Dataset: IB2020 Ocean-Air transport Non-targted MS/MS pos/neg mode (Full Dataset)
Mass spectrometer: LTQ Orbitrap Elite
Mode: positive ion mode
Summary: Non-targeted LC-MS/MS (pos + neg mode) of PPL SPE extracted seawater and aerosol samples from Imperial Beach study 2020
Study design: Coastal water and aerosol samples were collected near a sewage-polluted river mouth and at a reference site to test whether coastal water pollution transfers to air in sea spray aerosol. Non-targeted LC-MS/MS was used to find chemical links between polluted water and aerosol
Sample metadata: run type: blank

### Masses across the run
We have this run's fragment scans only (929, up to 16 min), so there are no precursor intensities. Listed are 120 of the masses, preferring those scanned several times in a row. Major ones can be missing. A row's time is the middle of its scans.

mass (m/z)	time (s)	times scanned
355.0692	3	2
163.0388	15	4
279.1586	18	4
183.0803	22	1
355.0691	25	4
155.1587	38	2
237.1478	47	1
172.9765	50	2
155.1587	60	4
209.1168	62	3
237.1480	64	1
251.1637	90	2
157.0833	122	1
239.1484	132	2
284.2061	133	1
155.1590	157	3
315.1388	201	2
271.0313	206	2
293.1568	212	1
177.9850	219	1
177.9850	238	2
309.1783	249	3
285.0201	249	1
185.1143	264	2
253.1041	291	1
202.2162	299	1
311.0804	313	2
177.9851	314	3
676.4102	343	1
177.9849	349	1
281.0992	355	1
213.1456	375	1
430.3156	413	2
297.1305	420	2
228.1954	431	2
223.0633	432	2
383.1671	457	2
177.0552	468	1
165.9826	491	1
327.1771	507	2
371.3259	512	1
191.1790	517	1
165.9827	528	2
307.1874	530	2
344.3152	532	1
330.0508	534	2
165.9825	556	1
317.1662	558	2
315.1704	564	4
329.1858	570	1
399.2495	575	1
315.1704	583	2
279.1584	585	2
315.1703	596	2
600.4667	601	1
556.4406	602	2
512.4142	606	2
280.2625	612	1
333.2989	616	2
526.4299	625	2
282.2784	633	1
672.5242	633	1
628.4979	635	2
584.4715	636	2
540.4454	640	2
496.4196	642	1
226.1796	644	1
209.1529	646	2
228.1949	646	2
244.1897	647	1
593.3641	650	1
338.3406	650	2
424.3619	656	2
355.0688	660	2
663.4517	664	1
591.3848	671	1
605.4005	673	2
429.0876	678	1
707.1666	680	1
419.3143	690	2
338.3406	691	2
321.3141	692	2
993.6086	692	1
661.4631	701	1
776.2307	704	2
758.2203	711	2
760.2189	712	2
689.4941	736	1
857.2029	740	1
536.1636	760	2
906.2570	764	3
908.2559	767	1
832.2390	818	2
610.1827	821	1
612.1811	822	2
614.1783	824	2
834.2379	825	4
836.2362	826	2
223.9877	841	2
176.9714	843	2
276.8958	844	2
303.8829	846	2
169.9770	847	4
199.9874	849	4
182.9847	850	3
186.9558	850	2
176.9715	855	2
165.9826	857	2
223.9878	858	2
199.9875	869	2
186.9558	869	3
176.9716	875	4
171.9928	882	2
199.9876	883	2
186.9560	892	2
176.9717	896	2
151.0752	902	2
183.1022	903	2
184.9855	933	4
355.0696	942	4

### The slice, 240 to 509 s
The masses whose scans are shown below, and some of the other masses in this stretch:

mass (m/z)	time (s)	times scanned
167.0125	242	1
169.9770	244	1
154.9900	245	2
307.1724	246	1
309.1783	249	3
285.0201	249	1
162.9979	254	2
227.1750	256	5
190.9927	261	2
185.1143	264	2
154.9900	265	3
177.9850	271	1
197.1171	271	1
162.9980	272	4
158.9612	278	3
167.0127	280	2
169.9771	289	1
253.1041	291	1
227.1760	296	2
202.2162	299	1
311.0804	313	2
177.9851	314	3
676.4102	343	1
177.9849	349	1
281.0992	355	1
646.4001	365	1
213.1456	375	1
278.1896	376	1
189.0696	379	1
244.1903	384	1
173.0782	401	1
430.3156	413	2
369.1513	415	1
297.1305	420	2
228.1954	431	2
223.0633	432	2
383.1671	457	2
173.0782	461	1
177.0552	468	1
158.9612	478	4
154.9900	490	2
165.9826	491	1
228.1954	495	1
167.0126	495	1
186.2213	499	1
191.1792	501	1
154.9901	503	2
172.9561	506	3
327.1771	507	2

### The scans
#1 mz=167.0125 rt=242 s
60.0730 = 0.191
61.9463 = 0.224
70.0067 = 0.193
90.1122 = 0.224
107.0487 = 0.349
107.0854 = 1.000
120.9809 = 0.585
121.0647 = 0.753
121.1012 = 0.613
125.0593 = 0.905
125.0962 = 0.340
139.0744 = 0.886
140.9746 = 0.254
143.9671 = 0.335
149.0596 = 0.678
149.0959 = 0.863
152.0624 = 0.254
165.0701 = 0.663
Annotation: Likely inorganic or metal-containing ion. A better scan would help confirm this.

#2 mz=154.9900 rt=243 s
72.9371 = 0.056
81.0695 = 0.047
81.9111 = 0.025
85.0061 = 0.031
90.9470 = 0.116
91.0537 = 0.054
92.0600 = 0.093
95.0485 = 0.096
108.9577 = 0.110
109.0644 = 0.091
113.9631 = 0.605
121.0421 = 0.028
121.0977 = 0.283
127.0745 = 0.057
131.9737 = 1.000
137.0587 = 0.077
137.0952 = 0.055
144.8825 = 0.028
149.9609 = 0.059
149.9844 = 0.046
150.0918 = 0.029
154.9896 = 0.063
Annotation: Likely inorganic or metal-containing ion.

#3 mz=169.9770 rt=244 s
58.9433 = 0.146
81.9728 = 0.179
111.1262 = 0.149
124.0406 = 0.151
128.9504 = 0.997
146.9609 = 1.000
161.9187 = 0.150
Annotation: Likely inorganic or metal-containing ion. A better scan would help confirm this.

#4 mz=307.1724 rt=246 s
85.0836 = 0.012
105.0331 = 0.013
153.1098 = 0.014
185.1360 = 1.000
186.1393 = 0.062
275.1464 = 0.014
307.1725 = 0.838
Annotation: Ranked ion formulas (unconfirmed): C18H27O2S+, score 0.76. The first would be C18H26O2S as [M+H]+.

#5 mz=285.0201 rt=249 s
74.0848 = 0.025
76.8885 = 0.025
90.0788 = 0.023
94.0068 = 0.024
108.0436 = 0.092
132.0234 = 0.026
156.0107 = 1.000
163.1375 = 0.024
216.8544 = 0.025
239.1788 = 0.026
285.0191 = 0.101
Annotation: Fragment formulas: 156.0107 C6H6NO2S+, 108.0436 C6H6NO+. [M+H]+ of C10H9ClN4O2S, probably Sulfachloropyridazine, Nc1ccc(S(=O)(=O)Nc2ccc(Cl)nn2)cc1. Class: Benzene and substituted derivatives.
Chance of each structure for C10H9ClN4O2S [M+H]+:
Sulfachloropyridazine, Nc1ccc(S(=O)(=O)Nc2ccc(Cl)nn2)cc1 0.74
Sulfaclozine, Nc1ccc(S(=O)(=O)Nc2cncc(Cl)n2)cc1 0.18
sulfachlorpyrazine, Nc1ccc(S(=O)(=O)Nc2cnc(Cl)cn2)cc1 0.04
something else 0.04

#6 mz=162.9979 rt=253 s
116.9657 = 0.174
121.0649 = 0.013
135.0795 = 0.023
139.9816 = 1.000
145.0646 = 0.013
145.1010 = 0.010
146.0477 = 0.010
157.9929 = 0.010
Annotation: Likely inorganic or metal-containing ion. A better scan would help confirm this.

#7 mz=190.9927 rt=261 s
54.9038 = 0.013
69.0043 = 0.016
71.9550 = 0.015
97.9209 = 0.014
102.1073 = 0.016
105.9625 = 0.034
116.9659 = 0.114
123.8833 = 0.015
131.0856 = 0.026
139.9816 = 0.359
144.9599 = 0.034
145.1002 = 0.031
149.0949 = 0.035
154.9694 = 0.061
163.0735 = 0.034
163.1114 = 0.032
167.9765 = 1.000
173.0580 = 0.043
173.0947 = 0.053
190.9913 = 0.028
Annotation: Likely inorganic or metal-containing ion.

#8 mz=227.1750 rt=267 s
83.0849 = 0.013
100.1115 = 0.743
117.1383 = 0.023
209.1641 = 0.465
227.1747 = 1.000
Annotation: Fragments: 209.1641 C12H21N2O+, 100.1115 C6H14N+. Tentatively 1,8-diazacyclotetradecane-2,7-dione, O=C1CCCCC(=O)NCCCCCCN1 (C12H22N2O2, [M+H]+).
Chance of each structure for C12H22N2O2 [M+H]+:
1,8-diazacyclotetradecane-2,7-dione, O=C1CCCCC(=O)NCCCCCCN1 0.65
something else 0.35

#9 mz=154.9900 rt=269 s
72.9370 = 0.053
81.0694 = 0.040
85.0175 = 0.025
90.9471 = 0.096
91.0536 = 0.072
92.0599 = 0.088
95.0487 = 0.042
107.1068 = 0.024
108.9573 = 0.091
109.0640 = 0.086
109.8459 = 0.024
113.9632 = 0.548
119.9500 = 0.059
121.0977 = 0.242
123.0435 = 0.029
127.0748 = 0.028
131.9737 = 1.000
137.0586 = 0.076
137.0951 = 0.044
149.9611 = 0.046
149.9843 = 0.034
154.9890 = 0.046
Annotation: Likely inorganic or metal-containing ion.

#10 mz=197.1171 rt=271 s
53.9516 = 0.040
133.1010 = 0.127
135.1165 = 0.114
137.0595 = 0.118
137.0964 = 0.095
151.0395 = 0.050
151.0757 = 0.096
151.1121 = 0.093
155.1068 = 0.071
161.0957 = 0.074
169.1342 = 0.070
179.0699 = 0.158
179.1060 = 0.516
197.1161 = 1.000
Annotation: Peaks explained: 179.1060 C11H15O2+, 151.0757 C9H11O2+, 137.0964 C9H13O+, 137.0595 C8H9O2+, 135.1165 C10H15+, 133.1010 C10H13+. Likely Loliolide, CC1(C)CC(O)CC2(C)OC(=O)C=C12 or a close isomer (C11H16O3, [M+H]+). Class: Benzofurans.
Chance of each structure for C11H16O3 [M+H]+:
Loliolide, CC1(C)CC(O)CC2(C)OC(=O)C=C12 0.42
something else 0.58

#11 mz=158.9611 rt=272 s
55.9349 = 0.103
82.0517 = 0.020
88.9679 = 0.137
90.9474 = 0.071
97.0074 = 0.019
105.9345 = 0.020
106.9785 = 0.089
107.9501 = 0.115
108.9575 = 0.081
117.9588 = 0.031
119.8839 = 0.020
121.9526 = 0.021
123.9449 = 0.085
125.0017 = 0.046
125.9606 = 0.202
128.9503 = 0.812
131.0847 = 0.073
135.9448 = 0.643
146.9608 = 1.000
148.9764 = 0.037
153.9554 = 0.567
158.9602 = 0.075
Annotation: Likely inorganic or metal-containing ion.

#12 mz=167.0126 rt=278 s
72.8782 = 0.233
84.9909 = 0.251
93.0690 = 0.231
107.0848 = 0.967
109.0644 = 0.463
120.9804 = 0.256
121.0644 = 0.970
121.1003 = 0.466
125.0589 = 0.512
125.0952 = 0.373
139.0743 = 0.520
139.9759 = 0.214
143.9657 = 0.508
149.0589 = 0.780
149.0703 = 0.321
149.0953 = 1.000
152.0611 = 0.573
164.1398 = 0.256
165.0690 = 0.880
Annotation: Likely inorganic or metal-containing ion. A better scan would help confirm this.

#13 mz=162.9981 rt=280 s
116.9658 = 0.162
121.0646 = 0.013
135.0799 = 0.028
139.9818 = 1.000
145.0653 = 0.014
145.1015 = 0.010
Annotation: Likely inorganic or metal-containing ion.

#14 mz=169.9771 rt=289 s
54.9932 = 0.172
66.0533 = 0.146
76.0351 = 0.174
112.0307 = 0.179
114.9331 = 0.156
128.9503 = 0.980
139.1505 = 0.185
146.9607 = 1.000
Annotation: Likely inorganic or metal-containing ion. A better scan would help confirm this.

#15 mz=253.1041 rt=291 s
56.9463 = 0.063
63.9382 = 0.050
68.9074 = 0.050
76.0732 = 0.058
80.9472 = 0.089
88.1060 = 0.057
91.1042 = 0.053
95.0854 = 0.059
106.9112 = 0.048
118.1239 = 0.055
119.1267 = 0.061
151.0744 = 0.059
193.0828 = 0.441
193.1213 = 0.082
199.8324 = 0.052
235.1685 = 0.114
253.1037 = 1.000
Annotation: Best ion formula, uncertain: C11H18NaO5+. A better scan would help confirm this.

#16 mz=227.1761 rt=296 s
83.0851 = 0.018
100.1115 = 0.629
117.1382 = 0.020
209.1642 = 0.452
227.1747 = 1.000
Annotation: Peaks explained: 209.1642 C12H21N2O+, 100.1115 C6H14N+. Tentatively 1,8-diazacyclotetradecane-2,7-dione, O=C1CCCCC(=O)NCCCCCCN1 (C12H22N2O2, [M+H]+).
Chance of each structure for C12H22N2O2 [M+H]+:
1,8-diazacyclotetradecane-2,7-dione, O=C1CCCCC(=O)NCCCCCCN1 0.65
something else 0.35

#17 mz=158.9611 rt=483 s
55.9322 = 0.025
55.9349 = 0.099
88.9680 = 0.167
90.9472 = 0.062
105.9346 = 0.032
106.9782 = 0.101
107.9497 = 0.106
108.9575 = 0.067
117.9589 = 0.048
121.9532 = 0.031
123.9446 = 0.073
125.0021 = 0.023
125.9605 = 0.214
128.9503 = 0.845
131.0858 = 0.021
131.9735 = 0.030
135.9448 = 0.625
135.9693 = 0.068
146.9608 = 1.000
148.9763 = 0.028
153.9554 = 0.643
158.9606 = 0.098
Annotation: Likely inorganic or metal-containing ion.

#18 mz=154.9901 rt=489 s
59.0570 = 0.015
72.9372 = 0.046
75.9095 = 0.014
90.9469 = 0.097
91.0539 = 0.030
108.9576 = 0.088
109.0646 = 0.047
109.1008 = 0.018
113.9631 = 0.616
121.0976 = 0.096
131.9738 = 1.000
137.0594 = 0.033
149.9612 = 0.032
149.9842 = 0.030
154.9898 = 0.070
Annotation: Likely inorganic or metal-containing ion.

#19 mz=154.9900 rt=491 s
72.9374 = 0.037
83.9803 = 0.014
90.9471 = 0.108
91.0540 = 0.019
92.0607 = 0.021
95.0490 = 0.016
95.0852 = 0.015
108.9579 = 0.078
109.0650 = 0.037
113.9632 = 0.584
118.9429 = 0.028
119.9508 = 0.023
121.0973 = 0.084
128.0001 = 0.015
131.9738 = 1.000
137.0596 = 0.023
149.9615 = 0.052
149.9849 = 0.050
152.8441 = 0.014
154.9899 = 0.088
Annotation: Likely inorganic or metal-containing ion.

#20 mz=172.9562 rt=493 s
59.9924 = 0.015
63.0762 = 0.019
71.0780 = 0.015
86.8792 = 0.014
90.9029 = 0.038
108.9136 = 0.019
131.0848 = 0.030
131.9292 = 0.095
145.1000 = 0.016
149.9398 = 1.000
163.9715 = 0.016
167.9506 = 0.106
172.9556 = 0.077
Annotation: Likely inorganic or metal-containing ion.

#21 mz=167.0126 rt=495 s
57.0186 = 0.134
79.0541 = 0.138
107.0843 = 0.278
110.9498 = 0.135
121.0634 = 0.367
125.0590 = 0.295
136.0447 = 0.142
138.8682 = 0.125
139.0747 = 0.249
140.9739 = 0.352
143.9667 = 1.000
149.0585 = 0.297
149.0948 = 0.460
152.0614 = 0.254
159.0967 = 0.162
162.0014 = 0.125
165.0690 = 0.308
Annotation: Likely inorganic or metal-containing ion. A better scan would help confirm this.

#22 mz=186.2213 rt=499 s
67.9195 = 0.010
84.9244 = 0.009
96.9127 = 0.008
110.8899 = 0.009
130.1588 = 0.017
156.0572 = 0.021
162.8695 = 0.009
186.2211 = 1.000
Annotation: Ion formula C12H28N+; adduct and structure open.

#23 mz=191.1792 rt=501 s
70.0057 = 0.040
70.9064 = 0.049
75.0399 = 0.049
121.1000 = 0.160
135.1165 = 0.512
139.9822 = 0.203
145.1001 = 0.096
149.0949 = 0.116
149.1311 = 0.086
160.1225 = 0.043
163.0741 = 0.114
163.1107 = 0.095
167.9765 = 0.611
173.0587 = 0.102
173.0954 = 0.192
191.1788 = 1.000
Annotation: Ion formula C14H23+; adduct and structure open. A better scan would help confirm this.

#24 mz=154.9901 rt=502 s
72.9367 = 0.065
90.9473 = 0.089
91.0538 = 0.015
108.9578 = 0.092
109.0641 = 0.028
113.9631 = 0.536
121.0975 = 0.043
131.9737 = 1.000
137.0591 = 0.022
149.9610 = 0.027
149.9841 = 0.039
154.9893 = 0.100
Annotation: Likely inorganic or metal-containing ion.

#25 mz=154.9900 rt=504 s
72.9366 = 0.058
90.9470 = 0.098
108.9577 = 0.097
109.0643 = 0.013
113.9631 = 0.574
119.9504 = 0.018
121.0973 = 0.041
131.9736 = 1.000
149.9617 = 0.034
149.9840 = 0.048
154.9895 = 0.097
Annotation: Likely inorganic or metal-containing ion.

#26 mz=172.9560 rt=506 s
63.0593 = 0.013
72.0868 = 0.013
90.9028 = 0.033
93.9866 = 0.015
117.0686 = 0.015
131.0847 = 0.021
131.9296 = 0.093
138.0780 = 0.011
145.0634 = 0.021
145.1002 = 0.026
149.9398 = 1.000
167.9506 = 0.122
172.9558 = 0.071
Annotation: Likely inorganic or metal-containing ion.

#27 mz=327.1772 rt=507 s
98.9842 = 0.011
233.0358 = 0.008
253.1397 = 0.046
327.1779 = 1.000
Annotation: A weak lead: MG 12:1;O2, C15H28O6, [M+Na]+.

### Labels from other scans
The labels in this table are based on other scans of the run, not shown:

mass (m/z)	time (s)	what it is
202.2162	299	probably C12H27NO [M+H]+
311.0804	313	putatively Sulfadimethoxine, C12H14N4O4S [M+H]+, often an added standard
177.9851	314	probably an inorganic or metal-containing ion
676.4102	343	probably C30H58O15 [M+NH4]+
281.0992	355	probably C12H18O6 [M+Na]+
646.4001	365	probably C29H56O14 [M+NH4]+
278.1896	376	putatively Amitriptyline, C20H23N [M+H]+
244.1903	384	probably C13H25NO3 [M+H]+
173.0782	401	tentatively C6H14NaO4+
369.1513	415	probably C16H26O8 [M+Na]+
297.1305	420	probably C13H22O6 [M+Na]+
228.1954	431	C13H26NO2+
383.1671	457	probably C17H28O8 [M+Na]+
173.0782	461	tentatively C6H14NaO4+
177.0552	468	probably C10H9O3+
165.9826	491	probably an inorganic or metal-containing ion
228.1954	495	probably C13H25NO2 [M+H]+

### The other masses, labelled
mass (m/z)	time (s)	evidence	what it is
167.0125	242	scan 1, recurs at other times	probably an inorganic or metal-containing ion (perhaps background, or a peak's tail)
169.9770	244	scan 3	probably an inorganic or metal-containing ion
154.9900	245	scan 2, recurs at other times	probably an inorganic or metal-containing ion (perhaps background, or a peak's tail)
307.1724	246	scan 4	unknown
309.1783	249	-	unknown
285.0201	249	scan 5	likely Sulfachloropyridazine, C10H9ClN4O2S [M+H]+, often an added standard
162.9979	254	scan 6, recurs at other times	probably an inorganic or metal-containing ion (perhaps background, or a peak's tail)
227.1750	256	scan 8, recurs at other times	tentatively 1,8-diazacyclotetradecane-2,7-dione, C12H22N2O2 [M+H]+, usually a lab contaminant (perhaps background, or a peak's tail)
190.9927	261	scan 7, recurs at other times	probably an inorganic or metal-containing ion (perhaps background, or a peak's tail)
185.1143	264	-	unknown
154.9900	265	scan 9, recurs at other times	probably an inorganic or metal-containing ion (perhaps background, or a peak's tail)
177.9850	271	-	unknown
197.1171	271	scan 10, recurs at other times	likely Loliolide or an isomer, C11H16O3 [M+H]+ (perhaps background, or a peak's tail)
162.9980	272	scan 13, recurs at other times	probably an inorganic or metal-containing ion (perhaps background, or a peak's tail)
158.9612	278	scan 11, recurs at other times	probably an inorganic or metal-containing ion (perhaps background, or a peak's tail)
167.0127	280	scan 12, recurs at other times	probably an inorganic or metal-containing ion (perhaps background, or a peak's tail)
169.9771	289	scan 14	probably an inorganic or metal-containing ion
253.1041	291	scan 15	tentatively C11H18NaO5+
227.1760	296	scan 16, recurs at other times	tentatively 1,8-diazacyclotetradecane-2,7-dione, C12H22N2O2 [M+H]+, usually a lab contaminant (perhaps background, or a peak's tail)
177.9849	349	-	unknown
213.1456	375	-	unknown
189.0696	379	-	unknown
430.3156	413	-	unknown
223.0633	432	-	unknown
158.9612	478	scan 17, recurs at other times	probably an inorganic or metal-containing ion (perhaps background, or a peak's tail)
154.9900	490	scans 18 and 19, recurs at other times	probably an inorganic or metal-containing ion (perhaps background, or a peak's tail)
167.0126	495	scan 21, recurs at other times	probably an inorganic or metal-containing ion (perhaps background, or a peak's tail)
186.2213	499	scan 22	probably C12H28N+
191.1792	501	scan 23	probably C14H23+
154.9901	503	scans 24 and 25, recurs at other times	probably an inorganic or metal-containing ion (perhaps background, or a peak's tail)
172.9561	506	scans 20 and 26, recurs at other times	probably an inorganic or metal-containing ion (perhaps background, or a peak's tail)
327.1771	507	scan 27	tentatively MG 12:1;O2, C15H28O6 [M+Na]+